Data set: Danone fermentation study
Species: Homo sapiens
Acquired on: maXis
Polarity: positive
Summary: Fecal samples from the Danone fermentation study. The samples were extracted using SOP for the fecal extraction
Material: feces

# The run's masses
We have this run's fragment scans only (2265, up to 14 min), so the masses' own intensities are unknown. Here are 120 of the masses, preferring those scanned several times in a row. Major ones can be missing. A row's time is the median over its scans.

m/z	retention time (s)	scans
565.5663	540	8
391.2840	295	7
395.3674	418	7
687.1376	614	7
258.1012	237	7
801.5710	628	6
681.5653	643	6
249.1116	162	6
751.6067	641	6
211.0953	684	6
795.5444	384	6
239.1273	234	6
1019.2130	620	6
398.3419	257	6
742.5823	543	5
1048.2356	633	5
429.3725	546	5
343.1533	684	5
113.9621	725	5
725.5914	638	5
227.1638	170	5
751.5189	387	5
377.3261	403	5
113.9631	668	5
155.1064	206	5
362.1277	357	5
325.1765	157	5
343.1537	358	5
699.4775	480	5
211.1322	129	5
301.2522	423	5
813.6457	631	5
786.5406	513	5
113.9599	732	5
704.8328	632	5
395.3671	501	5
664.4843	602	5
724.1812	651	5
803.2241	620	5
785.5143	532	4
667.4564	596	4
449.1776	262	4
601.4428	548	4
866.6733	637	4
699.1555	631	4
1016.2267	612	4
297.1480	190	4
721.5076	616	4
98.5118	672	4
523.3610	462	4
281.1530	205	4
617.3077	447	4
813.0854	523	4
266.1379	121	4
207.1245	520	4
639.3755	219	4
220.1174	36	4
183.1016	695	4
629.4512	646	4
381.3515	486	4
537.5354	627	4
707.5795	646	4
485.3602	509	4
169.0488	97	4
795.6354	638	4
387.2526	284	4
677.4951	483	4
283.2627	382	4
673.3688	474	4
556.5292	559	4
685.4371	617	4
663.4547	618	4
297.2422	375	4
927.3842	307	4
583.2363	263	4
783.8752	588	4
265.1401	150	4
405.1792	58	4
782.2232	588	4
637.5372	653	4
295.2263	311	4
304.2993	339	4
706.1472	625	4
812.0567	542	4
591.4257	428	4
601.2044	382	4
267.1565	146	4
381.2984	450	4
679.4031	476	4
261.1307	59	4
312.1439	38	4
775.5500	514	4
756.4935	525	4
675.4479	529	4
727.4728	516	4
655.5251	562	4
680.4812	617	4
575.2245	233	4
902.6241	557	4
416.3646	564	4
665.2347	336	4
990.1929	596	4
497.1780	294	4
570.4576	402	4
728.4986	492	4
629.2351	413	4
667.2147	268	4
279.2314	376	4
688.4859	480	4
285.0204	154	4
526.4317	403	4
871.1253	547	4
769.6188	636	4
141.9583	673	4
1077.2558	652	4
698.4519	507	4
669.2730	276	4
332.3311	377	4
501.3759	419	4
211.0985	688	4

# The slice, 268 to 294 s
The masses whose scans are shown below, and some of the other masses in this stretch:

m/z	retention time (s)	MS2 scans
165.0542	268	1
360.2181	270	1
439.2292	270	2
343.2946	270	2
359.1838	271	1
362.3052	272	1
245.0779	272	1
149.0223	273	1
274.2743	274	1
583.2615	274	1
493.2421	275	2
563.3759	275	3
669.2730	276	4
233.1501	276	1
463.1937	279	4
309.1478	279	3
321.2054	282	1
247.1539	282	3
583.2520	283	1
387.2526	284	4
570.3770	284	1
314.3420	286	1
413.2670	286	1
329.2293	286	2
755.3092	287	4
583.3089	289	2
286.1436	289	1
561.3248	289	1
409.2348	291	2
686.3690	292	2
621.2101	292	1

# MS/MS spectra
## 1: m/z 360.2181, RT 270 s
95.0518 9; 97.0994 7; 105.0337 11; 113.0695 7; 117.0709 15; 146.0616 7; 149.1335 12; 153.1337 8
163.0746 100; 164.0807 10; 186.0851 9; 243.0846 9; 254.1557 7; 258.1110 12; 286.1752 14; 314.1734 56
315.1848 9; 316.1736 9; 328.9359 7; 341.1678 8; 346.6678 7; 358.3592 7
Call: Tentative composition C21H30NO4+. A better scan would help confirm this. Estimated probability 0.79.
Assigned peaks:
- 105.0337 C7H5O+
- 163.0746 C10H11O2+
- 258.1110 C15H16NO3+
- 314.1734 C19H24NO3+

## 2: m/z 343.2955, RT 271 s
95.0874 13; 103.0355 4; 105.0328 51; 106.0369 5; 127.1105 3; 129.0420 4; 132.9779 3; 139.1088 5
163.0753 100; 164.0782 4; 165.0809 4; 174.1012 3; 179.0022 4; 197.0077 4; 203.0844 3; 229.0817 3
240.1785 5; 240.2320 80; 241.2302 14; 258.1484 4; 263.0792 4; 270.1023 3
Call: Tentative composition C19H39N2O3+. A better scan would help confirm this. Estimated probability 0.87.
Assigned peaks:
- 105.0328 C7H5O+
- 163.0753 C10H11O2+
- 240.2320 C15H30NO+

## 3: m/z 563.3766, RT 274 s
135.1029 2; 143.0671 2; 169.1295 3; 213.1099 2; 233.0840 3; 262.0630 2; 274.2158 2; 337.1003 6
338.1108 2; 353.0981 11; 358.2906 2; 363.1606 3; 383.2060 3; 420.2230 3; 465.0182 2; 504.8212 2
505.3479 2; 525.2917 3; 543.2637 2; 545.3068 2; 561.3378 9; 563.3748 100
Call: The ion is C27H56NaO10+. This ion alone may not settle the call.

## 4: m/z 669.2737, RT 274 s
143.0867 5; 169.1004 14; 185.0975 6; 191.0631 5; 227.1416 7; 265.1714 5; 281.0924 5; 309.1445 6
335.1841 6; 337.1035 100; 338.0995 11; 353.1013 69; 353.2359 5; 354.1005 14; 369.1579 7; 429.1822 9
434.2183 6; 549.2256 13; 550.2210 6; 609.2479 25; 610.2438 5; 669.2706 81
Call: Tentative composition C30H46NaO15+. A better scan would help confirm this. Estimated probability 0.80.
Assigned peaks:
- 169.1004 C13H13+
- 309.1445 C18H22NaO3+
- 338.0995 C16H18O8+•
- 353.1013 C20H17O6+
- 609.2479 C28H42NaO13+
- 669.2706 C30H46NaO15+ (precursor)

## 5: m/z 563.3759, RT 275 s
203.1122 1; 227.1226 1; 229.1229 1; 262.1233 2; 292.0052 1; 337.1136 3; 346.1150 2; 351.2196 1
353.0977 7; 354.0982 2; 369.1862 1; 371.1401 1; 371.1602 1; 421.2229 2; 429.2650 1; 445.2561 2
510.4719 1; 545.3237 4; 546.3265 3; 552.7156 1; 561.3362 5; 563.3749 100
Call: Tentative composition C27H56NaO10+. This ion alone may not settle the call.

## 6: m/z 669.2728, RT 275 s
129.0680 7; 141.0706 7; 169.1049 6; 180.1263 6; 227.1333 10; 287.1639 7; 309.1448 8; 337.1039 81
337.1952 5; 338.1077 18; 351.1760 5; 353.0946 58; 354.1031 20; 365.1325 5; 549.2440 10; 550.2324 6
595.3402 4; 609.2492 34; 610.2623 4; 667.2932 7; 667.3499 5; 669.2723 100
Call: Tentative composition C30H46NaO15+. A better scan would help confirm this. Estimated probability 0.80.
Assigned peaks:
- 141.0706 C11H9+
- 287.1639 C18H23O3+
- 309.1448 C18H22NaO3+
- 337.1952 C26H25+
- 351.1760 C17H28NaO6+
- 365.1325 C29H17+
- 609.2492 C28H42NaO13+
- 669.2723 C30H46NaO15+ (precursor)

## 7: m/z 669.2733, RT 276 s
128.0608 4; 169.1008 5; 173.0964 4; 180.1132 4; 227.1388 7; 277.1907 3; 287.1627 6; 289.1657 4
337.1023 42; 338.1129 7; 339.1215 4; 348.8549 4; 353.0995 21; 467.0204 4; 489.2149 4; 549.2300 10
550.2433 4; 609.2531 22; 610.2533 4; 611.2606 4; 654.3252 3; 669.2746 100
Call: Tentative composition C30H46NaO15+. A better scan would help confirm this. Estimated probability 0.80.
Assigned peaks:
- 128.0608 C10H8+•
- 169.1008 C13H13+
- 173.0964 C12H13O+
- 227.1388 C14H20NaO+
- 289.1657 C14H25O6+
- 489.2149 C19H37O14+
- 669.2746 C30H46NaO15+ (precursor)

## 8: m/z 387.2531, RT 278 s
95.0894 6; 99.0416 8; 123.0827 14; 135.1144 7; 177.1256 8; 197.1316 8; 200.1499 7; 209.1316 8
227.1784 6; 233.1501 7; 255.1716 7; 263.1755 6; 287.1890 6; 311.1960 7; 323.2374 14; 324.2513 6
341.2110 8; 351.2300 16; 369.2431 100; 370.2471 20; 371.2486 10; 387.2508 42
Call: C24H35O4+; most likely C24H34O4 as [M+H]+. No structure assigned. Estimated probability 0.79.
Ranked candidates for C24H34O4 [M+H]+:
- 1,7-Dioxo-5beta-chol-2-en-24-oic acid, CC(CCC(=O)O)C1CCC2C3C(=O)CC4CC=CC(=O)C4(C)C3CCC12C 0.07
- 7,12-Dioxochol-5-en-24-oic Acid, CC(CCC(=O)O)C1CCC2C3C(=O)C=C4CCCCC4(C)C3CC(=O)C12C 0.04
- 3,12-Dioxo-5beta-chol-8(14)-en-24-oic Acid, CC(CCC(=O)O)C1CCC2=C3CCC4CC(=O)CCC4(C)C3CC(=O)C21C 0.04
- 3,12-Dioxochol-4-en-24-oic Acid, CC(CCC(=O)O)C1CCC2C3CCC4=CC(=O)CCC4(C)C3CC(=O)C12C 0.04
- none of these 0.81
Assigned peaks:
- 197.1316 C15H17+
- 209.1316 C16H17+
- 227.1784 C17H23+
- 323.2374 C23H31O+
- 341.2110 C22H29O3+
- 351.2300 C24H31O2+
- 369.2431 C24H33O3+

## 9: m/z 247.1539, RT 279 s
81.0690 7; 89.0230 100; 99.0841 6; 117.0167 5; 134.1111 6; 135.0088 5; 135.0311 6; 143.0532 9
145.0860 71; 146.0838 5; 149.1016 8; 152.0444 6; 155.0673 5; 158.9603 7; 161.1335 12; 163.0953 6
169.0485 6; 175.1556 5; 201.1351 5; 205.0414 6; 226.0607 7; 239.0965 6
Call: C12H23O5+; most likely C12H22O5 as [M+H]+. No structure assigned. Estimated probability 0.82.
Ranked candidates for C12H22O5 [M+H]+:
- butyl 2-(2-butoxy-2-oxoethoxy)acetate, CCCCOC(=O)COCC(=O)OCCCC 0.20
- dibutyl (s)-malate, CCCCOC(=O)CC(O)C(=O)OCCCC 0.08
- butyl 2-[2-(2-methylpropoxy)-2-oxoethoxy]acetate, CCCCOC(=O)COCC(=O)OCC(C)C 0.05
- none of these 0.67
Assigned peaks:
- 81.0690 C6H9+
- 89.0230 C3H5O3+
- 145.0860 C7H13O3+
- 163.0953 C7H15O4+

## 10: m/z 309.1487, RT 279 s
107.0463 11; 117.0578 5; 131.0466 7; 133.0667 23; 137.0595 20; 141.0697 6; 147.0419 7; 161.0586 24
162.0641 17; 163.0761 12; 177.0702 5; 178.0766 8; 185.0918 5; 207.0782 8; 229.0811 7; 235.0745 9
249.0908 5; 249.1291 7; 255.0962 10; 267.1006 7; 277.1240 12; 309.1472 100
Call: Tentative composition C20H21O3+. A better scan would help confirm this.

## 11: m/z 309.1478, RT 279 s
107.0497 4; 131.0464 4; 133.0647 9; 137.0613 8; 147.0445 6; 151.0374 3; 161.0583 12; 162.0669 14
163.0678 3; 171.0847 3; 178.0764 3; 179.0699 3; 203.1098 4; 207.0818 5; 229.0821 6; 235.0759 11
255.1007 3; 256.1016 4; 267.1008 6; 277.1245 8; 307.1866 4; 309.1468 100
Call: C20H21O3+; most likely C20H20O3 as [M+H]+. No structure assigned.

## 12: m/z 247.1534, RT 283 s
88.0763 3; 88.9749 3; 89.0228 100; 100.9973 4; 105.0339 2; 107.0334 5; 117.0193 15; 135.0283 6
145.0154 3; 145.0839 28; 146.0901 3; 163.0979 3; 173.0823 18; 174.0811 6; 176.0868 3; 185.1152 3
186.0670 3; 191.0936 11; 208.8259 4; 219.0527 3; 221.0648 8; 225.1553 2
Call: Tentative composition C12H23O5+. A better scan would help confirm this. Estimated probability 0.69.
Ranked candidates for C12H22O5 [M+H]+:
- butyl 2-(2-butoxy-2-oxoethoxy)acetate, CCCCOC(=O)COCC(=O)OCCCC 0.21
- dibutyl (s)-malate, CCCCOC(=O)CC(O)C(=O)OCCCC 0.06
- none of these 0.73
Assigned peaks:
- 89.0228 C3H5O3+
- 107.0334 C3H7O4+
- 135.0283 C4H7O5+

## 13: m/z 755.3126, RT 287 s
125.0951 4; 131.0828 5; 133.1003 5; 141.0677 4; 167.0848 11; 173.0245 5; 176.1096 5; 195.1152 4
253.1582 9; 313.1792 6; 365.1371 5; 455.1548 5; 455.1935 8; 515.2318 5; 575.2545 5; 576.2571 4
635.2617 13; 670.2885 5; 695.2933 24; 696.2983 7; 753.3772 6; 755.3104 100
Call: Tentative composition C34H52NaO17+. A better scan would help confirm this. Estimated probability 0.87.
Assigned peaks:
- 125.0951 C8H13O+
- 133.1003 C10H13+
- 167.0848 C13H11+
- 253.1582 C18H21O+
- 313.1792 C20H25O3+
- 455.1548 C21H27O11+
- 695.2933 C34H47O15+
- 755.3104 C34H52NaO17+ (precursor)

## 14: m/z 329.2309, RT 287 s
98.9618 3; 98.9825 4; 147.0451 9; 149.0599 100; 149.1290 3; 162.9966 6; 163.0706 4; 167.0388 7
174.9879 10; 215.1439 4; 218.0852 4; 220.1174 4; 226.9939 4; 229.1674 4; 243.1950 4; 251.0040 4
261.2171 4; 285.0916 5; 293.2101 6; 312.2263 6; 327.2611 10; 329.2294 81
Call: Formula candidates: C18H33O5+ 0.08.

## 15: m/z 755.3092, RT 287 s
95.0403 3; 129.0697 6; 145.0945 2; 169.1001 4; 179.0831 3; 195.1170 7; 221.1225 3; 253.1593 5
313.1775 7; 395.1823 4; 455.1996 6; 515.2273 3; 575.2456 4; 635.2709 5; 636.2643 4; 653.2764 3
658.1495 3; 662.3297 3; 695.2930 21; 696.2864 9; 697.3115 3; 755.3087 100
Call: Tentative composition C34H52NaO17+. Estimated probability 0.59.
Assigned peaks:
- 129.0697 C10H9+
- 169.1001 C13H13+
- 195.1170 C15H15+
- 253.1593 C18H21O+
- 575.2456 C28H40NaO11+
- 635.2709 C32H43O13+
- 636.2643 C28H44O16+•
- 695.2930 C34H47O15+
- 755.3087 C34H52NaO17+ (precursor)

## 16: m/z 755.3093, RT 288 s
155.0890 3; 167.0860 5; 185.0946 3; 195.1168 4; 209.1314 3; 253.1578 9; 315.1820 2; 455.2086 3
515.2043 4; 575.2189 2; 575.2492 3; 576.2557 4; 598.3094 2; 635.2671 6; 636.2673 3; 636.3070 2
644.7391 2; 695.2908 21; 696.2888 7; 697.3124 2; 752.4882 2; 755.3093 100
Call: Tentative composition C34H52NaO17+. Estimated probability 0.59.
Assigned peaks:
- 167.0860 C13H11+
- 185.0946 C13H13O+
- 195.1168 C15H15+
- 209.1314 C16H17+
- 253.1578 C18H21O+
- 575.2189 C22H39O17+
- 575.2492 C21H44NaO16+
- 576.2557 C28H41NaO11+•
- 598.3094 C32H47NaO9+•
- 755.3093 C34H52NaO17+ (precursor)

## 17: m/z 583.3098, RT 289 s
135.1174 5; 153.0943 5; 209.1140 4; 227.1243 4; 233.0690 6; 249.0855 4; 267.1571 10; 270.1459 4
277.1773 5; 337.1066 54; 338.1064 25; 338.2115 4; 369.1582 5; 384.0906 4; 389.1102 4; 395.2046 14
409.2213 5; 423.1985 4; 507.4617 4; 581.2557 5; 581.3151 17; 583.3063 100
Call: Tentative composition C28H48NaO11+. This ion alone may not settle the call.

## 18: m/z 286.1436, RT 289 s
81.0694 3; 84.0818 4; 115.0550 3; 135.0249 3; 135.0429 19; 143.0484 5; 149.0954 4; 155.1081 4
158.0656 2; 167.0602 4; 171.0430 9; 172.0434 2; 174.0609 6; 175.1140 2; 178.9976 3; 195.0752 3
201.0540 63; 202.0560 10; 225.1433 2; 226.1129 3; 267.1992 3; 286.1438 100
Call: The ion is C17H20NO3+. Estimated probability 1.00.
Assigned peaks:
- 81.0694 C6H9+
- 115.0550 C9H7+
- 135.0429 C8H7O2+
- 143.0484 C10H7O+
- 149.0954 C10H13O+
- 171.0430 C11H7O2+
- 201.0540 C12H9O3+
- 286.1438 C17H20NO3+ (precursor)

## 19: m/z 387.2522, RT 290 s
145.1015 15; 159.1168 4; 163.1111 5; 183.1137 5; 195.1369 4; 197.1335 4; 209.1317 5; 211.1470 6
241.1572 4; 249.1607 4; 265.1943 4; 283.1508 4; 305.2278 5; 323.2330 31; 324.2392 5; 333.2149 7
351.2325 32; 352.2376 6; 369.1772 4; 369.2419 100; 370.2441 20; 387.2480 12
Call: C24H35O4+; most likely C24H34O4 as [M+H]+. No structure assigned. Estimated probability 0.93. Likely class: Steroids and steroid derivatives.
Ranked candidates for C24H34O4 [M+H]+:
- 3,12-Dioxochol-4-en-24-oic Acid, CC(CCC(=O)O)C1CCC2C3CCC4=CC(=O)CCC4(C)C3CC(=O)C12C 0.40
- CC12CCC(=O)C=C1CCC1C2CCC2(C)C1C1CCC1C2(O)CCC(=O)O 0.03
- none of these 0.57
Assigned peaks:
- 145.1015 C11H13+
- 159.1168 C12H15+
- 163.1111 C11H15O+
- 209.1317 C16H17+
- 211.1470 C16H19+
- 351.2325 C24H31O2+
- 369.2419 C24H33O3+
- 387.2480 C24H35O4+ (precursor)

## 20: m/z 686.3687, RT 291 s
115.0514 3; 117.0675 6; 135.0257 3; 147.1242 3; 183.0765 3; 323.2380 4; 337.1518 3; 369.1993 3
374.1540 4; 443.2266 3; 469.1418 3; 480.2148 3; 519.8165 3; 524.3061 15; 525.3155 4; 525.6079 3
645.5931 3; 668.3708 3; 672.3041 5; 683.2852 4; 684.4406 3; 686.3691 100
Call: Low-mass fragments fit 147.1242 C5H15N4O+.

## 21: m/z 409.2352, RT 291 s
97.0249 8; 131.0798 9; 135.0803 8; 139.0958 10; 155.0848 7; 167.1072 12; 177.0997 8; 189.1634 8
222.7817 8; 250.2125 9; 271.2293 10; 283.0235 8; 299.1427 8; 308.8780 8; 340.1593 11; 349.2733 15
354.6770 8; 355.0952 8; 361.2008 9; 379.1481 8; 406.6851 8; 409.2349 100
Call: Tentative composition C24H34NaO4+. This ion alone may not settle the call.

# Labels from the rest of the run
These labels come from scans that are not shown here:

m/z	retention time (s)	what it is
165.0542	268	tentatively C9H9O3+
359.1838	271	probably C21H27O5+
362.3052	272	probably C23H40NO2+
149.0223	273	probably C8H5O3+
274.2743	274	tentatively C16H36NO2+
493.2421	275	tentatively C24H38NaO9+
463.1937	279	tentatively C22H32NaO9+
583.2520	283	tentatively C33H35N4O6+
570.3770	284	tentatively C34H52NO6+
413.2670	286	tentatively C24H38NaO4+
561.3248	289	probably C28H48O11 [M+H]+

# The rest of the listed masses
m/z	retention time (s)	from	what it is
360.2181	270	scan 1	tentatively C21H30NO4+
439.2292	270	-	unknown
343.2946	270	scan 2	tentatively C19H39N2O3+
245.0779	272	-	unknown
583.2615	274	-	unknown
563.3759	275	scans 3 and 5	probably C27H56NaO10+
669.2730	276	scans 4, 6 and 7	tentatively C30H46NaO15+
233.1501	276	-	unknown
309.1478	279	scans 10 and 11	probably C20H20O3 [M+H]+
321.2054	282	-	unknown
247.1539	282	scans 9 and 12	probably C12H22O5 [M+H]+
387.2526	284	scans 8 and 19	probably C24H34O4 [M+H]+
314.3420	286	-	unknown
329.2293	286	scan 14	unknown
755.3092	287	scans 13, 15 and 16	tentatively C34H52NaO17+
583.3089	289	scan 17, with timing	probably [M+Na]+ of the molecule that gives 561.3248 (C28H48O11)
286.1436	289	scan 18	C17H20NO3+
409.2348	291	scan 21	tentatively C24H34NaO4+
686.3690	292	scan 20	unknown
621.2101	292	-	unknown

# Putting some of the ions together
- At 289 s, 2 masses probably come from one molecule, C28H48O11: 561.3248 [M+H]+ and 583.3089 [M+Na]+.